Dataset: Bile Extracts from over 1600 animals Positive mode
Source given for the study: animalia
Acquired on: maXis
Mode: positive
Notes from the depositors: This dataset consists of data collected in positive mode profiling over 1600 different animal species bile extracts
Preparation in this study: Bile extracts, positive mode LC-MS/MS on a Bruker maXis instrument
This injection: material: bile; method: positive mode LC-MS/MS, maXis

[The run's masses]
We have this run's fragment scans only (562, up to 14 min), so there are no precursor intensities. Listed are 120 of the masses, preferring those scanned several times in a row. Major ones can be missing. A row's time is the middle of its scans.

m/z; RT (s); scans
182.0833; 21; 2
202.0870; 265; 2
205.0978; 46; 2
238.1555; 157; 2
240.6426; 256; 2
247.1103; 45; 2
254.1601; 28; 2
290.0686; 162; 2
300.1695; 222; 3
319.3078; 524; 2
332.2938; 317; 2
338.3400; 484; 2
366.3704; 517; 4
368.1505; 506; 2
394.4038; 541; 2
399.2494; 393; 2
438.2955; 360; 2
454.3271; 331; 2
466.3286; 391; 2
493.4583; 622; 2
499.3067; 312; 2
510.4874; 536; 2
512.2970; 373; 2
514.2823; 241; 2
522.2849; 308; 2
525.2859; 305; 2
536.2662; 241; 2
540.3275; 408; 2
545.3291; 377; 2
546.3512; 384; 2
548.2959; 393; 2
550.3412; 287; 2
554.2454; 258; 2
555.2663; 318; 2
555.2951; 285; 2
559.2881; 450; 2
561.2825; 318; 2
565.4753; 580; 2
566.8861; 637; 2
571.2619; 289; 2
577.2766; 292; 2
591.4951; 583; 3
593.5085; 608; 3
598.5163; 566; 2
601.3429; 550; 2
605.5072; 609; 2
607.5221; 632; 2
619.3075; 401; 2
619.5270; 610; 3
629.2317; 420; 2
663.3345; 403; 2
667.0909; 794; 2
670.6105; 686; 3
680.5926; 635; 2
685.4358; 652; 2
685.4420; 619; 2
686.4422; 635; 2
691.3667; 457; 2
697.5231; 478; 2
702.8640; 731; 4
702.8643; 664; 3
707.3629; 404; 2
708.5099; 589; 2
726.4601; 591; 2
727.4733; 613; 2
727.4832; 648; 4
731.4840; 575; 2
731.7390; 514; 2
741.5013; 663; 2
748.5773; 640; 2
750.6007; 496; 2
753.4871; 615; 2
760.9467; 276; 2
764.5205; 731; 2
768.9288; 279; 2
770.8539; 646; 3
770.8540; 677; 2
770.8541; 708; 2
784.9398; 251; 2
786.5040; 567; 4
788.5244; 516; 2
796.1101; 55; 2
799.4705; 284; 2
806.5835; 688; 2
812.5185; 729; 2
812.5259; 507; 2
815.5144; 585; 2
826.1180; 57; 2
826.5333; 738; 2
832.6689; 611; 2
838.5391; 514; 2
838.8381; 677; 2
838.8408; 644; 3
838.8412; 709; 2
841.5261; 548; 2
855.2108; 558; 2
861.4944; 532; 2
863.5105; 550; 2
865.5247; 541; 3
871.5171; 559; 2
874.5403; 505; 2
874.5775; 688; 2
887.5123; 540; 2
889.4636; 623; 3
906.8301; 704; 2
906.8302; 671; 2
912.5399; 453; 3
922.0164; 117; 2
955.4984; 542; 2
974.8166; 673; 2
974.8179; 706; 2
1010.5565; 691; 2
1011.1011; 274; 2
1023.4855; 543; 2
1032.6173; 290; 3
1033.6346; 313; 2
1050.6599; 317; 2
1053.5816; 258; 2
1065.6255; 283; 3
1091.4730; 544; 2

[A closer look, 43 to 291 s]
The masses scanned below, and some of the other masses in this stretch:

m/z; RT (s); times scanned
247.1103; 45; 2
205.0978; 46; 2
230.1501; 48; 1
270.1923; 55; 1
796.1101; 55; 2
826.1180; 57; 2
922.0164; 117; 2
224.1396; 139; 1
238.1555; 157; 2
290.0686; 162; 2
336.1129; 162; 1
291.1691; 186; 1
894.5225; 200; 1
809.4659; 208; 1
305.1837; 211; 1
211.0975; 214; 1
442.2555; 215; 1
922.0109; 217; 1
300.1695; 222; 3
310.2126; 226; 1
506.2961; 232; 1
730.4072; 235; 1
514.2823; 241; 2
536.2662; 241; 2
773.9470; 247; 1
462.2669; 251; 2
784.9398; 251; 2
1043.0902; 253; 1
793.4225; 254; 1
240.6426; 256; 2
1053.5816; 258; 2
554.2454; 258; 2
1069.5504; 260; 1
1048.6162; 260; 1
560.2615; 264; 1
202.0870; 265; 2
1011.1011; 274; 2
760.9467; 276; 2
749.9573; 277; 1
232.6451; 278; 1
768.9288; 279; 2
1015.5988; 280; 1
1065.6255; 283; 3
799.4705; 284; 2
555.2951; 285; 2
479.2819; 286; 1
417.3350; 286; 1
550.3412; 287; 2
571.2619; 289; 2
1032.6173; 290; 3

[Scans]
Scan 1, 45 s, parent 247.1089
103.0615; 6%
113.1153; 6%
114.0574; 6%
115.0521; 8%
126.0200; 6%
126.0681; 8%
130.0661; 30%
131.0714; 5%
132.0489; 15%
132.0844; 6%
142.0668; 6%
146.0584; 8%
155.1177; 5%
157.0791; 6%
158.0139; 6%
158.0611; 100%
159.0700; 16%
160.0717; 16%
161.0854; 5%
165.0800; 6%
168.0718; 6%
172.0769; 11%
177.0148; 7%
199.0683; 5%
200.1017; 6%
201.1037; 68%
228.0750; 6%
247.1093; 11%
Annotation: Precursor loses CH2O2 to 201.1037, C2H5NO2 to 172.0769. No formula scored well. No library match.

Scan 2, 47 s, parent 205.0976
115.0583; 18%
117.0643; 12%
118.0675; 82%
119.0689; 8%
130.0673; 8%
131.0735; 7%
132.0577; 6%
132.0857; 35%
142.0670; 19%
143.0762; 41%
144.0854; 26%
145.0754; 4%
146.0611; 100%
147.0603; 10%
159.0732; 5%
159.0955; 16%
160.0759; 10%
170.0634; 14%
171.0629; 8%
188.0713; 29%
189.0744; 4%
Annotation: Best ion formula, uncertain: C11H13N2O2+. A better scan would help confirm this. Some main peaks are unassigned, so the spectrum may be mixed.

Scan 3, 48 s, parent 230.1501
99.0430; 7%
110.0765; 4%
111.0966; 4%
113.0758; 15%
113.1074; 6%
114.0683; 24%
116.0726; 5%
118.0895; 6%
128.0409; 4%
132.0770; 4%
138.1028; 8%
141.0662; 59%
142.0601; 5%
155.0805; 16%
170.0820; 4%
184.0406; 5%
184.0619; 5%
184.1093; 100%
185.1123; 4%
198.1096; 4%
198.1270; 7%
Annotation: Best ion formula, uncertain: C10H20N3O3+. This spectrum alone may not be enough to confirm it.

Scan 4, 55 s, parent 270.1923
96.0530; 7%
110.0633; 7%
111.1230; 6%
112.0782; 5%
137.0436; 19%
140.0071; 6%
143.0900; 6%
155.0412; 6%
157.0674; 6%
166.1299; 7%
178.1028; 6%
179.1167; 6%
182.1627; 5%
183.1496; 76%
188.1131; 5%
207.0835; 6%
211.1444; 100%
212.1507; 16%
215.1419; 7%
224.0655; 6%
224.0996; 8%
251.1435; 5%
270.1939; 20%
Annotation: Ion C12H24N5O2+, likely [M+H]+ of C12H23N5O2; structure open. Estimated probability 0.86.
Chance of each structure for C12H23N5O2 [M+H]+: 45% cyclo(L-Leu-Arg), CC(C)CC1NC(=O)C(CCCNC(=N)N)NC1=O; 8% CCC(C)C1NC(=O)C(CCCNC(=N)N)NC1=O (in silico); 47% other
Peaks: 183.1496 C10H19N2O+ (C2H5N3O lost); 188.1131 C6H14N5O2+ (C6H10 lost); 211.1444 C11H19N2O2+ (CH5N3 lost); 270.1939 precursor

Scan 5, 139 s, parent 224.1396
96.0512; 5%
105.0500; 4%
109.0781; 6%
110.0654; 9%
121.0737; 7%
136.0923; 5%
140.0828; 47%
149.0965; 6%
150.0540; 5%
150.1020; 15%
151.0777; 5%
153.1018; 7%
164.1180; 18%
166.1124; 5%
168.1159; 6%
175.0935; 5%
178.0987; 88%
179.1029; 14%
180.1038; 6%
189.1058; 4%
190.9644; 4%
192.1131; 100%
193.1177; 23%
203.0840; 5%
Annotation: Precursor loses CH4O to 192.1131, C2H6O to 178.0987. Fragments with one fitting formula: 164.1180 C9H14N3+, 150.1020 C8H12N3+, 149.0965 C10H13O+. No formula scored well. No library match.

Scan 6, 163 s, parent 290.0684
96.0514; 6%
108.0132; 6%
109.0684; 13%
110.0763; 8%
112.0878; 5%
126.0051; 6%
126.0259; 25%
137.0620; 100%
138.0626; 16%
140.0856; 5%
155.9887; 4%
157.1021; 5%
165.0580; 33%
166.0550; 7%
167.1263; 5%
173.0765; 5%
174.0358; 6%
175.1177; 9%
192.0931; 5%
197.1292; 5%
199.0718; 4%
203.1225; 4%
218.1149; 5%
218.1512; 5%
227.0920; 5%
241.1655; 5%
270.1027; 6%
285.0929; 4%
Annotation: The ion is C11H16NO6S+. A better scan would help confirm this.

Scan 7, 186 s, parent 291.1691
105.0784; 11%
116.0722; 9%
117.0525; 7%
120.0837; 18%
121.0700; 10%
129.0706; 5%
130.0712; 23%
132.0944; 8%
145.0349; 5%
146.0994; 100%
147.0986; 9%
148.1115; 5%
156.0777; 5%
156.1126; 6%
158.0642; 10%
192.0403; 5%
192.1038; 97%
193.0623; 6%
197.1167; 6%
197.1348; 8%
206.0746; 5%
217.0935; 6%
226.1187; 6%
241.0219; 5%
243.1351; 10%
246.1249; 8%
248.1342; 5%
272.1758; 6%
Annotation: Best ion formula, uncertain: C16H23N2O3+. Some main peaks are unassigned, so the spectrum may be mixed.

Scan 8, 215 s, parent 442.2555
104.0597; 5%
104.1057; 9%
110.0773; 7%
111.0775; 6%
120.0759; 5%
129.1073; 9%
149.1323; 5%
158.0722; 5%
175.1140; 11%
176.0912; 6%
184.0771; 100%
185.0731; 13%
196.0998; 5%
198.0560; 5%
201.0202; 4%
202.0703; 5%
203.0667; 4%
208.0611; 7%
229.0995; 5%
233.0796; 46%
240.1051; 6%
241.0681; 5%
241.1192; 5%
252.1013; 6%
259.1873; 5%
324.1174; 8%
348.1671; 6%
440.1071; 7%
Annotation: Best ion formula, uncertain: C19H41NO8P+.

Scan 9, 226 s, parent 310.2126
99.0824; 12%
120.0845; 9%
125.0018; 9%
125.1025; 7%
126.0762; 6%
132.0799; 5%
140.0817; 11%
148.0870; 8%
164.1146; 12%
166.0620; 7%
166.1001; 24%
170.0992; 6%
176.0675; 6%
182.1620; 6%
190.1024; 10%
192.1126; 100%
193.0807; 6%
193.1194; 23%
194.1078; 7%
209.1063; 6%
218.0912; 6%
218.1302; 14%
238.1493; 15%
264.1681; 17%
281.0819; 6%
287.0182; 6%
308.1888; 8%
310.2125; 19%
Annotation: Fragments with one fitting formula: 140.0817 C6H10N3O+, 132.0799 C9H10N+. No formula scored well. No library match.

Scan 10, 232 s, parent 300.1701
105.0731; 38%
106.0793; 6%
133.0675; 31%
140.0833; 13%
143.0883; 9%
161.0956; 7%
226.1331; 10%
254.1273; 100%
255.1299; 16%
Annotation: Best ion formula, uncertain: C17H22N3O2+.

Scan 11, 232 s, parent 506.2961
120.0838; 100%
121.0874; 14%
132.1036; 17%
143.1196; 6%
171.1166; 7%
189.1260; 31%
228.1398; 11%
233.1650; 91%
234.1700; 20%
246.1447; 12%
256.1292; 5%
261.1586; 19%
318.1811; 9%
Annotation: Best ion formula, uncertain: C25H40N5O6+.

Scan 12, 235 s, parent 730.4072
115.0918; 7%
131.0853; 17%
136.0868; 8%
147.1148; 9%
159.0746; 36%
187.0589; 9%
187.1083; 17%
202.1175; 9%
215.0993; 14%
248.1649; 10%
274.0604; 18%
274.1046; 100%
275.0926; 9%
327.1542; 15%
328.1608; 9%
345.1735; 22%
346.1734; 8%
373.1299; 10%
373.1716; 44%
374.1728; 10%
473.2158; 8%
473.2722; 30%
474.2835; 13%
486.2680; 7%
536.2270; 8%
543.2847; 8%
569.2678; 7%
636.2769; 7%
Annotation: Fragments with one fitting formula: 136.0868 C7H10N3+, 131.0853 C10H11+. No formula scored well. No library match.

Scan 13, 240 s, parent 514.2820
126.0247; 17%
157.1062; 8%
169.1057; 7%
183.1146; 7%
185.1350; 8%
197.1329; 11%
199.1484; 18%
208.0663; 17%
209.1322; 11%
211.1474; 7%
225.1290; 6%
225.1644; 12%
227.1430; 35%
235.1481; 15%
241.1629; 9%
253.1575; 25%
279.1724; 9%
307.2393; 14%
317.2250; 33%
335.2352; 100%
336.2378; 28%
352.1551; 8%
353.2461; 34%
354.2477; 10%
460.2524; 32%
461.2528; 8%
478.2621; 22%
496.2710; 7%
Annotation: [M+H]+ of C26H43NO7S; best candidate, uncertain: 7-oxo-taurodeoxycholate, CC(CCC(=O)NCCS(=O)(=O)O)C1CCC2C3C(=O)CC4CC(O)CCC4(C)C3CC(O)C12C. Estimated probability 0.69. Likely class: Steroids and steroid derivatives.
Chance of each structure for C26H43NO7S [M+H]+: 69% 7-oxo-taurodeoxycholate, CC(CCC(=O)NCCS(=O)(=O)O)C1CCC2C3C(=O)CC4CC(O)CCC4(C)C3CC(O)C12C; 31% other
Peaks: 185.1350 C11H21S+; 197.1329 C15H17+; 199.1484 C15H19+; 209.1322 C16H17+; 211.1474 C16H19+; 225.1644 C17H21+; 227.1430 C16H19O+; 235.1481 C18H19+; 241.1629 C14H25OS+; 253.1575 C18H21O+; 317.2250 C24H29+; 335.2352 C24H31O+; 353.2461 C24H33O2+; 460.2524 C26H38NO4S+ (3 H2O lost); 478.2621 C26H40NO5S+ (2 H2O lost); 496.2710 C26H42NO6S+ (H2O lost)

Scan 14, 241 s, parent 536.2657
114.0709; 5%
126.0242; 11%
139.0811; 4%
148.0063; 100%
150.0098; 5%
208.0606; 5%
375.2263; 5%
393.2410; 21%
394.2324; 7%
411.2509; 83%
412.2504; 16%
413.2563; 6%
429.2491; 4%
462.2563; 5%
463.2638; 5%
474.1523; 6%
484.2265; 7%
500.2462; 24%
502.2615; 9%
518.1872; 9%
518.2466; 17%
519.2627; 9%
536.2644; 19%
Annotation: Comes out with scan 13, and together they fit one molecule, C26H43NO7S, as [M+H]+ there and [M+Na]+ here. Without that clue: [M+Na]+ of C26H43NO7S; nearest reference C(CS(=O)(=O)O)NC(=O)CCC(C)C1CCC2C3C(O)CC4CC(=O)CCC4(C)C3CC(O)C12C, or a close isomer.
Peaks: 148.0063 C4H6NO3S+; 208.0606 C10H10NO4+; 411.2509 C24H36NaO4+; 536.2644 precursor

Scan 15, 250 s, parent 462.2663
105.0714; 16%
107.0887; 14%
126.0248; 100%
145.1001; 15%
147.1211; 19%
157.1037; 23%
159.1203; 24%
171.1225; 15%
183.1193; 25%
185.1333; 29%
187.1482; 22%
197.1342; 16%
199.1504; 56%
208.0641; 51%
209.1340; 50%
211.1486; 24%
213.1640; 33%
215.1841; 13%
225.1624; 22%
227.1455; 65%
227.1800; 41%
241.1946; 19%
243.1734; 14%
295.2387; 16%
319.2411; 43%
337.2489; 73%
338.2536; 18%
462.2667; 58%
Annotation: Best ion formula, uncertain: C26H40NO4S+. Estimated probability 0.64.
Peaks: 147.1211 C8H19S+; 157.1037 C9H17S+; 159.1203 C9H19S+; 183.1193 C11H19S+; 185.1333 C14H17+; 187.1482 C14H19+; 199.1504 C12H23S+; 208.0641 C7H14NO4S+; 211.1486 C16H19+; 213.1640 C16H21+; 227.1455 C13H23OS+; 227.1800 C17H23+; 241.1946 C18H25+; 243.1734 C17H23O+; 319.2411 C24H31+; 462.2667 precursor

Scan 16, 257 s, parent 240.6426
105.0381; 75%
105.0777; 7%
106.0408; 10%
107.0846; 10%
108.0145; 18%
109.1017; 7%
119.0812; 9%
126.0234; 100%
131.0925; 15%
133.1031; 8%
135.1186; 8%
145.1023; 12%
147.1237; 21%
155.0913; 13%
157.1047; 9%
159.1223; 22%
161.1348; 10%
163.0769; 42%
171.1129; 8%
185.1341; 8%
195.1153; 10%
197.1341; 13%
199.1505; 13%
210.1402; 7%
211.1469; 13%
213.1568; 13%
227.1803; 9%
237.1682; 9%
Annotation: No formula scored well. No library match.

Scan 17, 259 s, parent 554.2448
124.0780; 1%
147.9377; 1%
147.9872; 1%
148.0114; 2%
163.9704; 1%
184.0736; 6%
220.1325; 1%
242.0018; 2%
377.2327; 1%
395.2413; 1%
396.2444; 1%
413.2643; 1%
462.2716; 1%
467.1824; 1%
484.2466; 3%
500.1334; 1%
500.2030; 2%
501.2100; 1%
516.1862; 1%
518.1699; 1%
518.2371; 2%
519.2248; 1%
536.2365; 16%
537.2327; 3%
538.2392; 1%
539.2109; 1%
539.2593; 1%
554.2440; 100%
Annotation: Precursor loses H2O to 536.2365. Ranked ion formulas (unconfirmed): C27H37N3NaO8+ 0.34. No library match.

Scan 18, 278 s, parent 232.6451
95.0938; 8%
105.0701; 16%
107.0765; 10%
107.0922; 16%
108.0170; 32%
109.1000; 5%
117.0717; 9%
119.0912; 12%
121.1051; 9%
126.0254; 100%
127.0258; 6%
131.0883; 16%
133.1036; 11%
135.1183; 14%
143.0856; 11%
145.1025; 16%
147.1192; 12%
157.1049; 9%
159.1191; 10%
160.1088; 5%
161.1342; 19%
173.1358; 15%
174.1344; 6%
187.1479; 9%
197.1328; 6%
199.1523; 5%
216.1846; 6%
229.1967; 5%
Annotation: No formula scored well. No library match.

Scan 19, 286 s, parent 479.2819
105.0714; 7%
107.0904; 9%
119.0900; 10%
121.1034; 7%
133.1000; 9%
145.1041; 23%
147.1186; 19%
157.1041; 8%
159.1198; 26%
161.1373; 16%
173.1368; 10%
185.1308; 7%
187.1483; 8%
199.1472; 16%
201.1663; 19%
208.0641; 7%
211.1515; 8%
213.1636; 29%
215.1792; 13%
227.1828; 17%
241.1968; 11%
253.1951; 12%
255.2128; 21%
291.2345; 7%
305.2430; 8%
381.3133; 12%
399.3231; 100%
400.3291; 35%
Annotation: Ion C27H43O5S+, likely [M+H-2H2O]+ of C27H46O7S; structure open. Estimated probability 0.80.
Peaks: 145.1041 C8H17S+; 157.1041 C9H17S+; 159.1198 C9H19S+; 173.1368 C10H21S+; 187.1483 C14H19+; 199.1472 C15H19+; 201.1663 C12H25S+; 211.1515 C13H23S+; 213.1636 C16H21+; 215.1792 C16H23+; 227.1828 C14H27S+; 253.1951 C19H25+; 255.2128 C16H31S+; 291.2345 C16H35O2S+; 381.3133 C27H41O+ (H2O4S lost)

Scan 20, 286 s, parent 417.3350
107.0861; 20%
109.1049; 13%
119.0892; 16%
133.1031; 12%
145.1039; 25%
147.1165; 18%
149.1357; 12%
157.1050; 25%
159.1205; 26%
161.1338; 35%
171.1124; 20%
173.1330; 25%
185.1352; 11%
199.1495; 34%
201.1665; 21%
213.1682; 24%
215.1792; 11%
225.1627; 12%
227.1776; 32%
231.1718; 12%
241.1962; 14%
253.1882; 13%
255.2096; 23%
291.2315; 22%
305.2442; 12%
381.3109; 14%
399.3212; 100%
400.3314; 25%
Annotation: The ion is C27H45O3+.

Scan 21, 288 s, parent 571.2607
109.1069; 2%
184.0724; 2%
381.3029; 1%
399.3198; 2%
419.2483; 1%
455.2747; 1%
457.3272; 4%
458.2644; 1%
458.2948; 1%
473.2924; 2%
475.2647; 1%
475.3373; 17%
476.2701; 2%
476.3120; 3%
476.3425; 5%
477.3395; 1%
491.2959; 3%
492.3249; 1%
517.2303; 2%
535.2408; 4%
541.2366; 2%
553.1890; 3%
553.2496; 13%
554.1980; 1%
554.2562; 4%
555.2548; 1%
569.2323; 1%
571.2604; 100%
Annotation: Precursor loses 2 H2O to 535.2408, HPO3 to 491.2959. No formula scored well. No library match.

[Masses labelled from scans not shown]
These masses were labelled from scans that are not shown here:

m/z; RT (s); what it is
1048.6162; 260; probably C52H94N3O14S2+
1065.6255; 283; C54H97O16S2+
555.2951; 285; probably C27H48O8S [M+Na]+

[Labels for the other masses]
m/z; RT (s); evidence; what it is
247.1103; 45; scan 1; unknown
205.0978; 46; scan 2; tentatively C11H13N2O2+ (the spectrum may be mixed)
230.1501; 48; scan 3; tentatively C10H20N3O3+
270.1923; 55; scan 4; probably C12H23N5O2 [M+H]+
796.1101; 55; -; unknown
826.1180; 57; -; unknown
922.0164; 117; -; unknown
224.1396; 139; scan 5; unknown
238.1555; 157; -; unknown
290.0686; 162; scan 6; probably C11H16NO6S+
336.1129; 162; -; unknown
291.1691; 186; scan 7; tentatively C16H23N2O3+ (the spectrum may be mixed)
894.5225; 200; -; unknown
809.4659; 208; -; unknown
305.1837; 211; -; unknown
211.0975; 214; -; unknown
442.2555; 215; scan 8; tentatively C19H41NO8P+
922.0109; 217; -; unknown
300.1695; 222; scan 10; tentatively C17H22N3O2+
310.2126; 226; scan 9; unknown
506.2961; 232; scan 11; tentatively C25H40N5O6+
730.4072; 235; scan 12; unknown
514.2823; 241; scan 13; tentatively 7-oxo-taurodeoxycholate, C26H43NO7S [M+H]+
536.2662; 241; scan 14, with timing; tentatively CC(CCC(=O)NCCS(=O)(=O)O)C1CCC2C3C(O)CC4CC(=O)CCC4(C)C3CC(O)C12C or an isomer, C26H43NO7S [M+Na]+, though it may just be [M+Na]+ of the molecule that gives 514.2823 (tentatively 7-oxo-taurodeoxycholate)
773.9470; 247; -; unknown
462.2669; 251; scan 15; tentatively C26H40NO4S+
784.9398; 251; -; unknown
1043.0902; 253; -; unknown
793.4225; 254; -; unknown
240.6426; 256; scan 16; unknown
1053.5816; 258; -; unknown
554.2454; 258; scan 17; unknown
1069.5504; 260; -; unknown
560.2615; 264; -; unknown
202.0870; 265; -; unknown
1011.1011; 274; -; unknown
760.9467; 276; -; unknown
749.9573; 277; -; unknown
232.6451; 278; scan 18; unknown
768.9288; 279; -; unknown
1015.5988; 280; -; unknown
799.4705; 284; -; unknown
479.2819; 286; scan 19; probably C27H46O7S [M+H-2H2O]+
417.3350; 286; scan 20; probably C27H45O3+
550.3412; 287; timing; probably [M+NH4]+ of the molecule that gives 555.2951 (C27H48O8S)
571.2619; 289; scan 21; unknown
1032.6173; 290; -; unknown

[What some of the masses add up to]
- At 285 s, 2 masses probably come from one molecule, C27H48O8S: 555.2951 [M+Na]+ and 550.3412 [M+NH4]+.